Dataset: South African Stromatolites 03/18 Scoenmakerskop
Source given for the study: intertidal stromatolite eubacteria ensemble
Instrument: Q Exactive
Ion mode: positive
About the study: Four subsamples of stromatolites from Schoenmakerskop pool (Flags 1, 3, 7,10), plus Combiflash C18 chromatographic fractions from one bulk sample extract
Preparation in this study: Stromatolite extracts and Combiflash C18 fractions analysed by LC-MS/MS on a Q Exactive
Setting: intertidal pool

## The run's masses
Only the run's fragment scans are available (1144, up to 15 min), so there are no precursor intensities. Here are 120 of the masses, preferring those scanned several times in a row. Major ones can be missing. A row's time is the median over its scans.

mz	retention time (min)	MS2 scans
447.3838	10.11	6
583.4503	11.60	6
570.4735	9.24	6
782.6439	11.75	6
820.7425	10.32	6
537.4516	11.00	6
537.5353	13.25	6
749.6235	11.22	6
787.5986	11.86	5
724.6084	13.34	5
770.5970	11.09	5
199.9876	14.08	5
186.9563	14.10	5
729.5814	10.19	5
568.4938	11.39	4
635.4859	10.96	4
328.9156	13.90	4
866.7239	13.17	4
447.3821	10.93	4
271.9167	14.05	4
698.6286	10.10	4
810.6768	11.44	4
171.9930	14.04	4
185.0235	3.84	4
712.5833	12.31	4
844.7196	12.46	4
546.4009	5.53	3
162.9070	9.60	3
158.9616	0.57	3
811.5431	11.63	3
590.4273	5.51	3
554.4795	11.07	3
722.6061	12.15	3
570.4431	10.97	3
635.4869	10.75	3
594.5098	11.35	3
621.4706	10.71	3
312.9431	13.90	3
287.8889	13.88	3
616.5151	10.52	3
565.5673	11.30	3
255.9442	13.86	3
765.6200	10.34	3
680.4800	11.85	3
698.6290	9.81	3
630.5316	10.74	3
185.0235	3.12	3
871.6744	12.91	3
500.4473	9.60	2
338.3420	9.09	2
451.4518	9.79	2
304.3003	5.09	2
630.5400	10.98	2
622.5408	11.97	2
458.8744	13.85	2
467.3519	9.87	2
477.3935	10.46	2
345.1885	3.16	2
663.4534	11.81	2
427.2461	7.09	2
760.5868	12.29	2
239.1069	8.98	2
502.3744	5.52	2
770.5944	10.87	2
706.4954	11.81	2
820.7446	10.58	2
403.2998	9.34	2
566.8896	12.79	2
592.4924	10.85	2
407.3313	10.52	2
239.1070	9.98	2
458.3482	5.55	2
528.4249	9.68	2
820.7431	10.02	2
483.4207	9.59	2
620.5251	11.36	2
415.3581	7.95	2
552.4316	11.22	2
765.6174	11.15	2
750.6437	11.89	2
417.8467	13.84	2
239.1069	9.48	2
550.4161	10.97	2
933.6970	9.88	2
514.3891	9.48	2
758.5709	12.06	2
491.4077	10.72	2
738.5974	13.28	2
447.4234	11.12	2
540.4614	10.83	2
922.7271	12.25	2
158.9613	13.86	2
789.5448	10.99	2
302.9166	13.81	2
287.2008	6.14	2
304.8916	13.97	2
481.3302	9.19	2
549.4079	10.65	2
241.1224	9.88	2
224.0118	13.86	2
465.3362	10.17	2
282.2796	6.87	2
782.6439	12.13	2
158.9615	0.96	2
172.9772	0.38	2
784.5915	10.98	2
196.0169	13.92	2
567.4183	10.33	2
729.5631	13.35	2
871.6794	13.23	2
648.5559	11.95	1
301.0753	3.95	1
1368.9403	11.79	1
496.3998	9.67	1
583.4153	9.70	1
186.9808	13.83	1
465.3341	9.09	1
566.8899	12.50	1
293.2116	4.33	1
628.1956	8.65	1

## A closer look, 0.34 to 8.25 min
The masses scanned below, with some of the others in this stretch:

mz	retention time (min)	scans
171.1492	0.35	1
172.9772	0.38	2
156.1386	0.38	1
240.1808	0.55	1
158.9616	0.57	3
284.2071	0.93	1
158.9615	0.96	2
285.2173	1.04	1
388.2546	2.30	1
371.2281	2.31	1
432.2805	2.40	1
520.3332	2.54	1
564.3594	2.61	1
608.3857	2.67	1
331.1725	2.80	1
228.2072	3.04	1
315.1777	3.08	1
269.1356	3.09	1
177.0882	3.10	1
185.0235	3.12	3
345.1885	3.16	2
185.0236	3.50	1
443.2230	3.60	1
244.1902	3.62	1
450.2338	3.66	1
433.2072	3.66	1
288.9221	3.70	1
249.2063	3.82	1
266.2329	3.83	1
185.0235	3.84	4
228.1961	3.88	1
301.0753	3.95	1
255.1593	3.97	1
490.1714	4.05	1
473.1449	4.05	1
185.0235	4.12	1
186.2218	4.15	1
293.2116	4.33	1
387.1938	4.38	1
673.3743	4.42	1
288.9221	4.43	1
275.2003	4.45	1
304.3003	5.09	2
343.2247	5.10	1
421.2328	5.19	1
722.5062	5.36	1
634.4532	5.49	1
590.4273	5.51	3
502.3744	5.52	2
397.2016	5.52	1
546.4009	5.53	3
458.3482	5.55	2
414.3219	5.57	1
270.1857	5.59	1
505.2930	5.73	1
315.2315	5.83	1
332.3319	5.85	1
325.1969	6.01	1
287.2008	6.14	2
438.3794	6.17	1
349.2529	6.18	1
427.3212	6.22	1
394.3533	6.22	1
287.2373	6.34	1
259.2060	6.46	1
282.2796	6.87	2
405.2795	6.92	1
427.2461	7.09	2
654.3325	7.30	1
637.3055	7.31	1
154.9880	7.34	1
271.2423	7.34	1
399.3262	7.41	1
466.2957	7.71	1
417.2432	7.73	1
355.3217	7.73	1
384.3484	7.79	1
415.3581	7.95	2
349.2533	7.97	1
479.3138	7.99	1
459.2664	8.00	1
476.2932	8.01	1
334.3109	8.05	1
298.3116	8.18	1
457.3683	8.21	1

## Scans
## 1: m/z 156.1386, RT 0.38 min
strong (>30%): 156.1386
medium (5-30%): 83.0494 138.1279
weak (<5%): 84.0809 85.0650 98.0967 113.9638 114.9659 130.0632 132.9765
The ion is C9H18NO+.
Peak assignments:
  83.0494 C5H7O+ (loss of C4H11N)
  84.0809 C5H10N+ (loss of C4H8O)
  85.0650 C5H9O+ (loss of C4H9N)
  98.0967 C6H12N+ (loss of C3H6O)
  138.1279 C9H16N+ (loss of H2O)
  156.1386 C9H18NO+ precursor

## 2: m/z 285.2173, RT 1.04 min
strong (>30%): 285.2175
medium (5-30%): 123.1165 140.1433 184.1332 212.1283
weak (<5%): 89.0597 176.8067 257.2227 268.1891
Tentative composition C15H29N2O3+.
Peak assignments:
  123.1165 C9H15+ (loss of C6H14N2O3)
  140.1433 C9H18N+ (loss of C6H11NO3)
  184.1332 C10H18NO2+ (loss of C5H11NO)
  212.1283 C11H18NO3+ (loss of C4H11N)
  257.2227 C14H29N2O2+ (loss of CO)
  285.2175 C15H29N2O3+ precursor

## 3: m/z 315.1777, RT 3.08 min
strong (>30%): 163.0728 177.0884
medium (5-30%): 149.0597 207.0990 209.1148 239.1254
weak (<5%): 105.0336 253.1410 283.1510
The ion is C12H23N6O4+. Another ion of the same compound would help confirm this.
Peak assignments:
  163.0728 C6H7N6+
  209.1148 C8H13N6O+ (loss of C4H10O3)
  239.1254 C9H15N6O2+ (loss of C3H8O2)

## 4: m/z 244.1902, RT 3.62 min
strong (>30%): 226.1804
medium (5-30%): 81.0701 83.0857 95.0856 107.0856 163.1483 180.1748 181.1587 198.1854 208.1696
C13H26NO3+; most likely C13H25NO3 as [M+H]+. No structure assigned. Likely class: Fatty Acyls.
Peak assignments:
  81.0701 C6H9+ (loss of C7H17NO3)
  83.0857 C6H11+ (loss of C7H15NO3)
  95.0856 C7H11+ (loss of C6H15NO3)
  107.0856 C8H11+
  163.1483 C12H19+
  180.1748 C12H22N+ (loss of CH2O2 + H2O)
  181.1587 C12H21O+ (loss of CH5NO2)
  198.1854 C12H24NO+ (loss of CH2O2)
  208.1696 C13H22NO+ (loss of 2 H2O)
  226.1804 C13H24NO2+ (loss of H2O)
Possible structures for C13H25NO3 [M+H]+ (probability):
  13-amino-13-oxotridecanoic acid, NC(=O)CCCCCCCCCCCC(=O)O (in silico) (0.21)
  not listed (0.79)

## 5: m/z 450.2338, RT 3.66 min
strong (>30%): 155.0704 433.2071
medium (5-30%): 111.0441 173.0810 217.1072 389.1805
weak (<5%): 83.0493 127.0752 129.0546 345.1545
[M+NH4]+ of C20H32O10, probably 1,4,7,14,17,20-hexaoxacyclohexacosane-8,13,21,26-tetrone, O=C1CCCCC(=O)OCCOCCOC(=O)CCCCC(=O)OCCOCCO1. Likely class: Carboxylic acids and derivatives.
Peak assignments:
  111.0441 C6H7O2+
  155.0704 C8H11O3+
  173.0810 C8H13O4+
  217.1072 C10H17O5+
  389.1805 C18H29O9+ (loss of C2H7NO)
  433.2071 C20H33O10+ (loss of NH3)
Possible structures for C20H32O10 [M+NH4]+ (probability):
  1,4,7,14,17,20-hexaoxacyclohexacosane-8,13,21,26-tetrone, O=C1CCCCC(=O)OCCOCCOC(=O)CCCCC(=O)OCCOCCO1 (0.73)
  not listed (0.27)

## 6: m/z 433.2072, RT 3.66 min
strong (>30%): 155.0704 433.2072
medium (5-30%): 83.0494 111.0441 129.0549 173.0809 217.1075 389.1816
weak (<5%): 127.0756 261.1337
Appears at about the same time as scan 5, and the two masses fit one molecule, C20H32O10, as [M+NH4]+ there and [M+H]+ here. The ion is then C20H33O10+.
Peak assignments:
  83.0494 C5H7O+
  111.0441 C6H7O2+
  127.0756 C7H11O2+
  129.0549 C6H9O3+
  155.0704 C8H11O3+
  173.0809 C8H13O4+
  217.1075 C10H17O5+
  389.1816 C18H29O9+ (loss of C2H4O)
  433.2072 C20H33O10+ precursor

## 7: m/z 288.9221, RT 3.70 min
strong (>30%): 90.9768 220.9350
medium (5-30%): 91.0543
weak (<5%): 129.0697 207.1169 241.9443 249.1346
Likely inorganic or metal-containing ion.

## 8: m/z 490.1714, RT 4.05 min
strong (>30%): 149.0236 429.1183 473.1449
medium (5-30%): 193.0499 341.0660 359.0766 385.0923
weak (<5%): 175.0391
C24H28NO10+; most likely C24H24O10 as [M+NH4]+. No structure assigned. Likely class: Carboxylic acids and derivatives.
Peak assignments:
  149.0236 C8H5O3+
  193.0499 C10H9O4+
  341.0660 C18H13O7+ (loss of C6H15NO3)
  359.0766 C18H15O8+ (loss of C6H13NO2)
  385.0923 C20H17O8+ (loss of C4H11NO2)
  429.1183 C22H21O9+ (loss of C2H7NO)
  473.1449 C24H25O10+ (loss of NH3)
Possible structures for C24H24O10 [M+NH4]+ (probability):
  O=C1OCCOCCOC(=O)c2ccc(cc2)C(=O)OCCOCCOC(=O)c2ccc1cc2 (0.22)
  O=C1OCCOCCOC(=O)c2cccc(c2)C(=O)OCCOCCOC(=O)c2cccc1c2 (0.13)
  O=C1OCCOCCOC(=O)c2ccccc2C(=O)OCCOCCOC(=O)c2ccccc21 (0.05)
  not listed (0.60)

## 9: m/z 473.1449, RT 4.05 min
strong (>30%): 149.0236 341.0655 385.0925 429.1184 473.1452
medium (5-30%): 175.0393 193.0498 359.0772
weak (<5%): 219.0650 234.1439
Appears at about the same time as scan 8, and together they fit one molecule, C24H24O10, as [M+NH4]+ there and [M+H]+ here. The ion is then C24H25O10+.
Peak assignments:
  149.0236 C8H5O3+
  175.0393 C10H7O3+
  193.0498 C10H9O4+
  219.0650 C12H11O4+
  341.0655 C18H13O7+ (loss of C6H12O3)
  359.0772 C18H15O8+ (loss of C6H10O2)
  385.0925 C20H17O8+ (loss of C4H8O2)
  429.1184 C22H21O9+ (loss of C2H4O)
  473.1452 C24H25O10+ precursor

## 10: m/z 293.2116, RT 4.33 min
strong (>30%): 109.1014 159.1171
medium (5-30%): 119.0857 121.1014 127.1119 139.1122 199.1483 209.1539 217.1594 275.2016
The ion is C18H29O3+.
Peak assignments:
  109.1014 C8H13+ (loss of C10H16O3)
  119.0857 C9H11+ (loss of C9H18O3)
  121.1014 C9H13+ (loss of C9H16O3)
  127.1119 C8H15O+ (loss of C10H14O2)
  139.1122 C9H15O+ (loss of C9H14O2)
  159.1171 C12H15+ (loss of C6H14O3)
  199.1483 C15H19+
  209.1539 C13H21O2+ (loss of C5H8O)
  217.1594 C15H21O+ (loss of C3H8O2)
  275.2016 C18H27O2+ (loss of H2O)

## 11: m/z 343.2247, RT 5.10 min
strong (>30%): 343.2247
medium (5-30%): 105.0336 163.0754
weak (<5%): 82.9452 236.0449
The ion is C20H32NaO3+. Another ion of the same compound would help confirm this.
Peak assignments:
  105.0336 C7H5O+
  163.0754 C10H11O2+ (loss of C10H21NaO)
  343.2247 C20H32NaO3+ precursor

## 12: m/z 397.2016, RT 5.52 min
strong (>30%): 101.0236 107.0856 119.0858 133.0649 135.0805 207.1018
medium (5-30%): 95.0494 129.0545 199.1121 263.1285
Tentative composition C24H29O5+.
Peak assignments:
  95.0494 C6H7O+
  101.0236 C4H5O3+
  107.0856 C8H11+
  119.0858 C9H11+
  129.0545 C6H9O3+
  133.0649 C9H9O+
  135.0805 C9H11O+
  199.1121 C14H15O+ (loss of C10H14O4)
  207.1018 C12H15O3+ (loss of C12H14O2)
  263.1285 C15H19O4+ (loss of C9H10O)

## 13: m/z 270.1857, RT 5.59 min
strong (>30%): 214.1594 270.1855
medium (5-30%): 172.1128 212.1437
C18H24NO+; most likely C18H23NO as [M+H]+. No structure assigned. Likely class: Indoles and derivatives.
Peak assignments:
  172.1128 C12H14N+ (loss of C6H10O)
  212.1437 C15H18N+ (loss of C3H6O)
  214.1594 C15H20N+ (loss of C3H4O)
  270.1855 C18H24NO+ precursor

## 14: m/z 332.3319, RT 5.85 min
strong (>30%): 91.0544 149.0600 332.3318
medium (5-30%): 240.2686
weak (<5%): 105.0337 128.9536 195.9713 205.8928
The ion is C23H42N+. Likely class: Benzene and substituted derivatives.
Peak assignments:
  91.0544 C7H7+
  240.2686 C16H34N+ (loss of C7H8)
  332.3318 C23H42N+ precursor

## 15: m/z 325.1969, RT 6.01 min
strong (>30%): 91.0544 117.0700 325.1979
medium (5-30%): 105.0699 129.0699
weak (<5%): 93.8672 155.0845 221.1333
Small ions: 129.0699 C10H9+, 117.0700 C9H9+, 105.0699 C8H9+, 91.0544 C7H7+. Formula candidates: C13H29N2O7+ 0.17. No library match.

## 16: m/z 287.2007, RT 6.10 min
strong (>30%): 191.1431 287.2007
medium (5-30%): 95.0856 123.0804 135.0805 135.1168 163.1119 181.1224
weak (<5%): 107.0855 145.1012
The ion is C19H27O2+.
Peak assignments:
  95.0856 C7H11+ (loss of C12H16O2)
  107.0855 C8H11+ (loss of C11H16O2)
  123.0804 C8H11O+ (loss of C11H16O)
  135.0805 C9H11O+ (loss of C10H16O)
  135.1168 C10H15+ (loss of C9H12O2)
  145.1012 C11H13+ (loss of C8H14O2)
  163.1119 C11H15O+ (loss of C8H12O)
  181.1224 C11H17O2+ (loss of C8H10)
  191.1431 C13H19O+ (loss of C6H8O)
  287.2007 C19H27O2+ precursor

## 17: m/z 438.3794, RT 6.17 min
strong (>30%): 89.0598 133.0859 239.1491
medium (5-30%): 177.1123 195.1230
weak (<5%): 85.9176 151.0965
C23H52NO6+; most likely C23H48O6 as [M+NH4]+. No structure assigned. Likely class: Organooxygen compounds.
Peak assignments:
  195.1230 C8H19O5+
  239.1491 C10H23O6+ (loss of C13H29N)
Possible structures for C23H48O6 [M+NH4]+ (probability):
  2-[2-[2-[2-(2-tridecoxyethoxy)ethoxy]ethoxy]ethoxy]ethanol, CCCCCCCCCCCCCOCCOCCOCCOCCOCCO (0.13)
  CCCCCCCCCCCC(C)OCCOCCOCCOCCOCCO (in silico) (0.08)
  CCCCCCCC(CCCCC)OCCOCCOCCOCCOCCO (0.03)
  not listed (0.76)

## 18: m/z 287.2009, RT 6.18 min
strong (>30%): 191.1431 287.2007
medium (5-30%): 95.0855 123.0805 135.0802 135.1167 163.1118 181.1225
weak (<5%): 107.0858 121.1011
The ion is C19H27O2+.
Peak assignments:
  95.0855 C7H11+ (loss of C12H16O2)
  107.0858 C8H11+ (loss of C11H16O2)
  121.1011 C9H13+ (loss of C10H14O2)
  123.0805 C8H11O+ (loss of C11H16O)
  135.0802 C9H11O+ (loss of C10H16O)
  135.1167 C10H15+ (loss of C9H12O2)
  163.1118 C11H15O+ (loss of C8H12O)
  181.1225 C11H17O2+ (loss of C8H10)
  191.1431 C13H19O+ (loss of C6H8O)
  287.2007 C19H27O2+ precursor

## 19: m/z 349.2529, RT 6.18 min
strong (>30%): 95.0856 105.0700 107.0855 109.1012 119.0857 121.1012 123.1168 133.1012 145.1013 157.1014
The ion is C25H33O+.
Peak assignments:
  95.0856 C7H11+
  105.0700 C8H9+
  107.0855 C8H11+
  109.1012 C8H13+
  119.0857 C9H11+
  121.1012 C9H13+
  123.1168 C9H15+
  133.1012 C10H13+
  145.1013 C11H13+
  157.1014 C12H13+ (loss of C13H20O)

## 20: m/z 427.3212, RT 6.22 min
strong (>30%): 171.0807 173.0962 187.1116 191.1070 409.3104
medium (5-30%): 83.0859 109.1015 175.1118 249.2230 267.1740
The ion is C28H43O3+.
Peak assignments:
  83.0859 C6H11+
  109.1015 C8H13+
  171.0807 C12H11O+
  173.0962 C12H13O+
  175.1118 C12H15O+
  187.1116 C13H15O+
  191.1070 C12H15O2+
  267.1740 C19H23O+ (loss of C9H20O2)
  409.3104 C28H41O2+ (loss of H2O)

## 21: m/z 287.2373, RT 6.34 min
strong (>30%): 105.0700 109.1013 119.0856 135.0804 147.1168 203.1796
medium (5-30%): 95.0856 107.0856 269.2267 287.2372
The ion is C20H31O+.
Peak assignments:
  95.0856 C7H11+ (loss of C13H20O)
  105.0700 C8H9+ (loss of C12H22O)
  107.0856 C8H11+ (loss of C12H20O)
  109.1013 C8H13+ (loss of C12H18O)
  119.0856 C9H11+ (loss of C11H20O)
  135.0804 C9H11O+ (loss of C11H20)
  147.1168 C11H15+ (loss of C9H16O)
  203.1796 C15H23+ (loss of C5H8O)
  269.2267 C20H29+ (loss of H2O)
  287.2372 C20H31O+ precursor

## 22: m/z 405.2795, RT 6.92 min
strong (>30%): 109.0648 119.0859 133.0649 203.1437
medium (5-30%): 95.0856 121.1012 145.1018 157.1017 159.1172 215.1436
Formula candidates: C28H37O2+ 0.87. If C28H37O2+: fragment formulas: 215.1436 C15H19O+, 203.1437 C14H19O+, 159.1172 C12H15+, 157.1017 C12H13+, 145.1018 C11H13+, 133.0649 C9H9O+, 121.1012 C9H13+, 119.0859 C9H11+, 109.0648 C7H9O+, 95.0856 C7H11+. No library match. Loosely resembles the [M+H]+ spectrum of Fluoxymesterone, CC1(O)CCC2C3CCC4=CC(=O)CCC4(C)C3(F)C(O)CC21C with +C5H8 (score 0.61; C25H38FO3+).

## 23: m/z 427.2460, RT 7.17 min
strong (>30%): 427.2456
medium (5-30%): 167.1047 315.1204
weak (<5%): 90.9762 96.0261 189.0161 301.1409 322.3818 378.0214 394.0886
C24H36NaO5+; most likely C24H36O5 as [M+Na]+. No structure assigned. Likely class: Benzene and substituted derivatives.
Peak assignments:
  167.1047 C8H16NaO2+
  189.0161 C8H6NaO4+
  301.1409 C16H22NaO4+ (loss of C8H14O)
  315.1204 C16H20NaO5+ (loss of C8H16)
  427.2456 C24H36NaO5+ precursor
Possible structures for C24H36O5 [M+Na]+ (probability):
  CCCCC(CC)COC(=O)c1ccccc1C(=O)OCC(CC)CCC(C)=O (in silico) (0.08)
  2-O-octanoyl 1-O-octyl benzene-1,2-dicarboxylate, CCCCCCCCOC(=O)c1ccccc1C(=O)OC(=O)CCCCCCC (0.05)
  not listed (0.87)

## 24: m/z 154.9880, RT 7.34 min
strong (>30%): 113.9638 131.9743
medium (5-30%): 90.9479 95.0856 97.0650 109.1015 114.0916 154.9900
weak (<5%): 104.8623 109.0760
Likely inorganic or metal-containing ion.

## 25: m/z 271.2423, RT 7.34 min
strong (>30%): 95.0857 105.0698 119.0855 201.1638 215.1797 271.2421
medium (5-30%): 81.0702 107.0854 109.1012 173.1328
The ion is C20H31+.
Peak assignments:
  81.0702 C6H9+ (loss of C14H22)
  95.0857 C7H11+ (loss of C13H20)
  105.0698 C8H9+ (loss of C12H22)
  107.0854 C8H11+ (loss of C12H20)
  109.1012 C8H13+ (loss of C12H18)
  119.0855 C9H11+ (loss of C11H20)
  173.1328 C13H17+ (loss of C7H14)
  201.1638 C15H21+ (loss of C5H10)
  215.1797 C16H23+ (loss of C4H8)
  271.2421 C20H31+ precursor

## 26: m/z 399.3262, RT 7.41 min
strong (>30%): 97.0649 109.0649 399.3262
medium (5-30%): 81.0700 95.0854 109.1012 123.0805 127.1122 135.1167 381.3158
C27H43O2+; most likely C27H42O2 as [M+H]+. No structure assigned. Likely class: Steroids and steroid derivatives.
Peak assignments:
  81.0700 C6H9+
  95.0854 C7H11+
  97.0649 C6H9O+
  109.0649 C7H9O+
  109.1012 C8H13+
  123.0805 C8H11O+
  127.1122 C8H15O+
  135.1167 C10H15+
  381.3158 C27H41O+ (loss of H2O)
  399.3262 C27H43O2+ precursor
Possible structures for C27H42O2 [M+H]+ (probability):
  3-oxocholest-4-en-26-al, CC(C=O)CCCC(C)C1CCC2C3CCC4=CC(=O)CCC4(C)C3CCC12C (0.13)
  Cholest-4-ene-3,24-dione, CC(C)C(=O)CCC(C)C1CCC2C3CCC4=CC(=O)CCC4(C)C3CCC12C (0.07)
  C=CC(C)(C)C(O)C(C)C1CCC2C3CCC4=CC(=O)CCC4(C)C3CCC12C (0.04)
  C=CC(C)CC(O)C(C)C1CCC2C3CCC4=CC(=O)CCC4(C)C3CCC12C (0.04)
  not listed (0.72)

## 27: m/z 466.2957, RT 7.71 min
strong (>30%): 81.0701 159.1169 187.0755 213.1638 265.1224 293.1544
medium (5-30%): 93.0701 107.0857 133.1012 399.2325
Level 4: C29H40NO4+.
Peak assignments:
  81.0701 C6H9+
  93.0701 C7H9+
  107.0857 C8H11+
  133.1012 C10H13+
  159.1169 C12H15+
  187.0755 C12H11O2+
  213.1638 C16H21+
  265.1224 C18H17O2+
  293.1544 C20H21O2+ (loss of C9H19NO2)
  399.2325 C28H31O2+

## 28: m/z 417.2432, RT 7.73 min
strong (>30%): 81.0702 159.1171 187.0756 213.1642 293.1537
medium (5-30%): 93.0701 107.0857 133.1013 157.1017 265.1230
Level 4: C28H33O3+.
Peak assignments:
  81.0702 C6H9+
  93.0701 C7H9+
  107.0857 C8H11+
  133.1013 C10H13+
  157.1017 C12H13+
  159.1171 C12H15+
  187.0756 C12H11O2+
  213.1642 C16H21+
  265.1230 C18H17O2+ (loss of C10H16O)
  293.1537 C20H21O2+ (loss of C8H12O)

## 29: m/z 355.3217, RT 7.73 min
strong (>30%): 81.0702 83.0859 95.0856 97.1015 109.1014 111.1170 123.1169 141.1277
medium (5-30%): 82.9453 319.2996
The ion is C22H43O3+.
Peak assignments:
  81.0702 C6H9+
  83.0859 C6H11+
  95.0856 C7H11+
  97.1015 C7H13+
  109.1014 C8H13+
  111.1170 C8H15+
  123.1169 C9H15+
  141.1277 C9H17O+
  319.2996 C22H39O+ (loss of 2 H2O)

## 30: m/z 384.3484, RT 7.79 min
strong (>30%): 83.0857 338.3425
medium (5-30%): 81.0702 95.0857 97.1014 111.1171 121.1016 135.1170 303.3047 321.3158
C23H46NO3+; most likely C23H45NO3 as [M+H]+. No structure assigned.
Peak assignments:
  81.0702 C6H9+
  83.0857 C6H11+
  95.0857 C7H11+
  97.1014 C7H13+
  111.1171 C8H15+
  121.1016 C9H13+
  135.1170 C10H15+
  303.3047 C22H39+
  321.3158 C22H41O+ (loss of CH5NO2)
  338.3425 C22H44NO+ (loss of CH2O2)
Possible structures for C23H45NO3 [M+H]+ (probability):
  23-amino-23-oxotricosanoic acid, NC(=O)CCCCCCCCCCCCCCCCCCCCCC(=O)O (0.14)
  not listed (0.86)

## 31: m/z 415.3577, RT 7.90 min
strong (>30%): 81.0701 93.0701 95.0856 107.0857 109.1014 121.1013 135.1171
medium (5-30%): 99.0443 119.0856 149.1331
The ion is C28H47O2+.
Peak assignments:
  81.0701 C6H9+
  93.0701 C7H9+
  95.0856 C7H11+
  99.0443 C5H7O2+
  107.0857 C8H11+
  109.1014 C8H13+
  119.0856 C9H11+
  121.1013 C9H13+
  135.1171 C10H15+
  149.1331 C11H17+

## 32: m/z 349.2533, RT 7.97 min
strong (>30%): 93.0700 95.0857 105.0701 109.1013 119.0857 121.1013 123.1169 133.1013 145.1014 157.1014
Tentative composition C25H33O+. This scan alone may not settle the call.
Peak assignments:
  93.0700 C7H9+
  95.0857 C7H11+
  105.0701 C8H9+
  109.1013 C8H13+
  119.0857 C9H11+
  121.1013 C9H13+
  123.1169 C9H15+
  133.1013 C10H13+
  145.1014 C11H13+
  157.1014 C12H13+ (loss of C13H20O)
Possible structures (probability):
  CC(C=O)=CC=CC=C(C)C=CC=C(C)C=CC1C(C)=CC(O)CC1(C)C as [M+H-H2O]+ (0.08)
  CC(C=O)=CC=CC=C(C)C=CC=C(C)C=CC1C(C)=CC=CC1(C)C as [M+H]+ (in silico) (0.03)
  not listed (0.89)

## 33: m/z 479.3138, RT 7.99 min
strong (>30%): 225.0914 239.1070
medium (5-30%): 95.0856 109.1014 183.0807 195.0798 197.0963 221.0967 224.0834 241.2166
Tentative composition C29H44NaO4+. Another ion of the same compound would help confirm this.
Peak assignments:
  95.0856 C7H11+
  109.1014 C8H13+
  183.0807 C13H11O+
  195.0798 C14H11O+
  197.0963 C14H13O+
  221.0967 C16H13O+
  224.0834 C15H12O2+•
  225.0914 C15H13O2+
  239.1070 C16H15O2+
  241.2166 C15H29O2+

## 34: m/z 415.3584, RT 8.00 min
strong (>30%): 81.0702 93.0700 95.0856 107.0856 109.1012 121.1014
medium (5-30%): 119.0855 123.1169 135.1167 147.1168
The ion is C28H47O2+.
Peak assignments:
  81.0702 C6H9+
  93.0700 C7H9+
  95.0856 C7H11+
  107.0856 C8H11+
  109.1012 C8H13+
  119.0855 C9H11+
  121.1014 C9H13+
  123.1169 C9H15+
  135.1167 C10H15+
  147.1168 C11H15+

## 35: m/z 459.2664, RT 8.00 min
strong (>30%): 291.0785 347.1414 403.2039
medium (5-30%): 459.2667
Tentative composition C27H40O4P+.
Peak assignments:
  291.0785 C15H16O4P+ (loss of C12H24)
  347.1414 C19H24O4P+ (loss of C8H16)
  403.2039 C23H32O4P+ (loss of C4H8)
  459.2667 C27H40O4P+ precursor

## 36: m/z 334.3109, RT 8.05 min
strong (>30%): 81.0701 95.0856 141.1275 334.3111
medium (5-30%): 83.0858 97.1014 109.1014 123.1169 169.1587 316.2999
The ion is C22H40NO+.
Peak assignments:
  81.0701 C6H9+
  83.0858 C6H11+
  95.0856 C7H11+
  97.1014 C7H13+
  109.1014 C8H13+
  123.1169 C9H15+
  141.1275 C9H17O+ (loss of C13H23N)
  169.1587 C11H21O+ (loss of C11H19N)
  316.2999 C22H38N+ (loss of H2O)
  334.3111 C22H40NO+ precursor

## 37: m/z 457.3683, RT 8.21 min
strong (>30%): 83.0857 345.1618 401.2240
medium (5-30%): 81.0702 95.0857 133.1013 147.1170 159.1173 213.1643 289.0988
C30H49O3+; most likely C30H48O3 as [M+H]+. No structure assigned. Much of the strong signal is not assigned to this ion.

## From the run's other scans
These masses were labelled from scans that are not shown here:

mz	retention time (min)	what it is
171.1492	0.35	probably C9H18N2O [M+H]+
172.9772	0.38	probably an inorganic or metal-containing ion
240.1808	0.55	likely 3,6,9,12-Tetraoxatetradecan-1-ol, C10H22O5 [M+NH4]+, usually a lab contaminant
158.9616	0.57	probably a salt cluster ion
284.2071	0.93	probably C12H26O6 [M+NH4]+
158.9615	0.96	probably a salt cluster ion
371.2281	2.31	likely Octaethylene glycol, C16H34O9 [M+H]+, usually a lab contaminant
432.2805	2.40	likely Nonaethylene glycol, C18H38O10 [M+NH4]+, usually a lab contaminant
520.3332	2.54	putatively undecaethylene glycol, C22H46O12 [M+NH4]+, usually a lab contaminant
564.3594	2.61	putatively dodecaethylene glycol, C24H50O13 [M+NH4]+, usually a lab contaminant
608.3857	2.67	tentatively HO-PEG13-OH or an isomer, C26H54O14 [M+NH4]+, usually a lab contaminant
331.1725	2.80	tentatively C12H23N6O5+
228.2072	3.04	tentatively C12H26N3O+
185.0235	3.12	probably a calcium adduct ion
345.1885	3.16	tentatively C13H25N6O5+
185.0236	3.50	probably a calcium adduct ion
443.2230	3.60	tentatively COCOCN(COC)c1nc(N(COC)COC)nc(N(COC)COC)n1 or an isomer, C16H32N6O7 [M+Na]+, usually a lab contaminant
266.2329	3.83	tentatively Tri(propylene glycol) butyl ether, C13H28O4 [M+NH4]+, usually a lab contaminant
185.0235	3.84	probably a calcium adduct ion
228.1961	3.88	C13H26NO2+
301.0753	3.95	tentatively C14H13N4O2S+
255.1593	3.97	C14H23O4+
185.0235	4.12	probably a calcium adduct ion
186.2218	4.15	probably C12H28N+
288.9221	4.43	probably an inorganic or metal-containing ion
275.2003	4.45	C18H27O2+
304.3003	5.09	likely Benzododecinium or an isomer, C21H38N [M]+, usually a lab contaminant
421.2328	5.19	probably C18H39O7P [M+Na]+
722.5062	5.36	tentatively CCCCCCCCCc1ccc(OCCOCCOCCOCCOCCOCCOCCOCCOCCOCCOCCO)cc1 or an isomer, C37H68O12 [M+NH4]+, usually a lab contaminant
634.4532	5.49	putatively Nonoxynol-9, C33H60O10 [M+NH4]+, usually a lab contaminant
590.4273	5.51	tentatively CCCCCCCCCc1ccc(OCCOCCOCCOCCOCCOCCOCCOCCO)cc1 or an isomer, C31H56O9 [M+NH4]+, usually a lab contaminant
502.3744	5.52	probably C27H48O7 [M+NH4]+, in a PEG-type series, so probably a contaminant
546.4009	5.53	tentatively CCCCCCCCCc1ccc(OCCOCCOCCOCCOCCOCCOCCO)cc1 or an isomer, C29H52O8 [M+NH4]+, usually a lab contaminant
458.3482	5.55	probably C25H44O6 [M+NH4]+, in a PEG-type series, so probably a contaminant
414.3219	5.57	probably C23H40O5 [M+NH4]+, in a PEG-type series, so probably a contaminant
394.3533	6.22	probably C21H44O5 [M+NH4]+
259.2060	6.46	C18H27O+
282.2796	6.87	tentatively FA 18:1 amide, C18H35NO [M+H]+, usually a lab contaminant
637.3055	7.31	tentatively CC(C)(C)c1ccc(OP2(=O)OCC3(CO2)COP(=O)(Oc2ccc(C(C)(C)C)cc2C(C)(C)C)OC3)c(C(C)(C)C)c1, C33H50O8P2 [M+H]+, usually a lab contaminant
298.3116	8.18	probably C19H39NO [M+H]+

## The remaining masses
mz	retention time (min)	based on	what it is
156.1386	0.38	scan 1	C9H18NO+
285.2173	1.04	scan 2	tentatively C15H29N2O3+
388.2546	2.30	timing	probably [M+NH4]+ of the molecule that gives 371.2281 (likely Octaethylene glycol), usually a lab contaminant
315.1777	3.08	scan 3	probably C12H23N6O4+
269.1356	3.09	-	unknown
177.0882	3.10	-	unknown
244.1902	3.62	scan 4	probably C13H25NO3 [M+H]+
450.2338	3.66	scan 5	likely 1,4,7,14,17,20-hexaoxacyclohexacosane-8,13,21,26-tetrone, C20H32O10 [M+NH4]+, usually a lab contaminant
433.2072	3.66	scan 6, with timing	probably [M+H]+ of the molecule that gives 450.2338 (C20H32O10), usually a lab contaminant
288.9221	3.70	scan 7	probably an inorganic or metal-containing ion
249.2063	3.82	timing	probably [M+H]+ of the molecule that gives 266.2329 (tentatively Tri(propylene glycol) butyl ether), usually a lab contaminant
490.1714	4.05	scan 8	probably C24H24O10 [M+NH4]+
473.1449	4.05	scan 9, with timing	probably [M+H]+ of the molecule that gives 490.1714 (C24H24O10)
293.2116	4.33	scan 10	C18H29O3+
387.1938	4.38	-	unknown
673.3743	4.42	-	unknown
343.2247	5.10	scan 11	probably C20H32NaO3+
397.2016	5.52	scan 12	tentatively C24H29O5+
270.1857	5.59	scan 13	probably C18H23NO [M+H]+
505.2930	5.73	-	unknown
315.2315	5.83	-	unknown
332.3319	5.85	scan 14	C23H42N+
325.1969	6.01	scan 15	unknown
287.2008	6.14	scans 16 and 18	C19H27O2+
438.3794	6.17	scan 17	probably C23H48O6 [M+NH4]+
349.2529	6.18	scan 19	C25H33O+
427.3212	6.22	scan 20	C28H43O3+
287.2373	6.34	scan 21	C20H31O+
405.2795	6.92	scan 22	unknown
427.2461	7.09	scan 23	probably C24H36O5 [M+Na]+
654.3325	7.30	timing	probably [M+NH4]+ of the molecule that gives 637.3055 (C33H50O8P2), usually a lab contaminant
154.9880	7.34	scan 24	probably an inorganic or metal-containing ion
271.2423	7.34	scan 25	C20H31+
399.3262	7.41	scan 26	probably C27H42O2 [M+H]+
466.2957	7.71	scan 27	C29H40NO4+
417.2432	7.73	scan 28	C28H33O3+
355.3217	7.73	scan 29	C22H43O3+
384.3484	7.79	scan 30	probably C23H45NO3 [M+H]+
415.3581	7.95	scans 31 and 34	C28H47O2+
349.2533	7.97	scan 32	tentatively C25H33O+
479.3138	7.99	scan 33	tentatively C29H44NaO4+
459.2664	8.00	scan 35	tentatively C27H40O4P+
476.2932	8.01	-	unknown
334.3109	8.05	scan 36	C22H40NO+
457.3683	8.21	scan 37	probably C30H48O3 [M+H]+ (the spectrum may be mixed)

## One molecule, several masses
- At 2.31 min, 2 masses probably come from one molecule, likely Octaethylene glycol (C16H34O9), usually a lab contaminant: 371.2281 [M+H]+ and 388.2546 [M+NH4]+.
- At 3.66 min, 2 masses probably come from one molecule, likely 1,4,7,14,17,20-hexaoxacyclohexacosane-8,13,21,26-tetrone (C20H32O10), usually a lab contaminant: 450.2338 [M+NH4]+ and 433.2072 [M+H]+.
- At 3.83 min, 2 masses probably come from one molecule, tentatively Tri(propylene glycol) butyl ether (C13H28O4), usually a lab contaminant: 266.2329 [M+NH4]+ and 249.2063 [M+H]+.
- At 4.05 min, 2 masses probably come from one molecule, C24H24O10: 490.1714 [M+NH4]+ and 473.1449 [M+H]+.
- At 7.31 min, 2 masses probably come from one molecule, tentatively CC(C)(C)c1ccc(OP2(=O)OCC3(CO2)COP(=O)(Oc2ccc(C(C)(C)C)cc2C(C)(C)C)OC3)c(C(C)(C)C)c1 (C33H50O8P2), usually a lab contaminant: 637.3055 [M+H]+ and 654.3325 [M+NH4]+.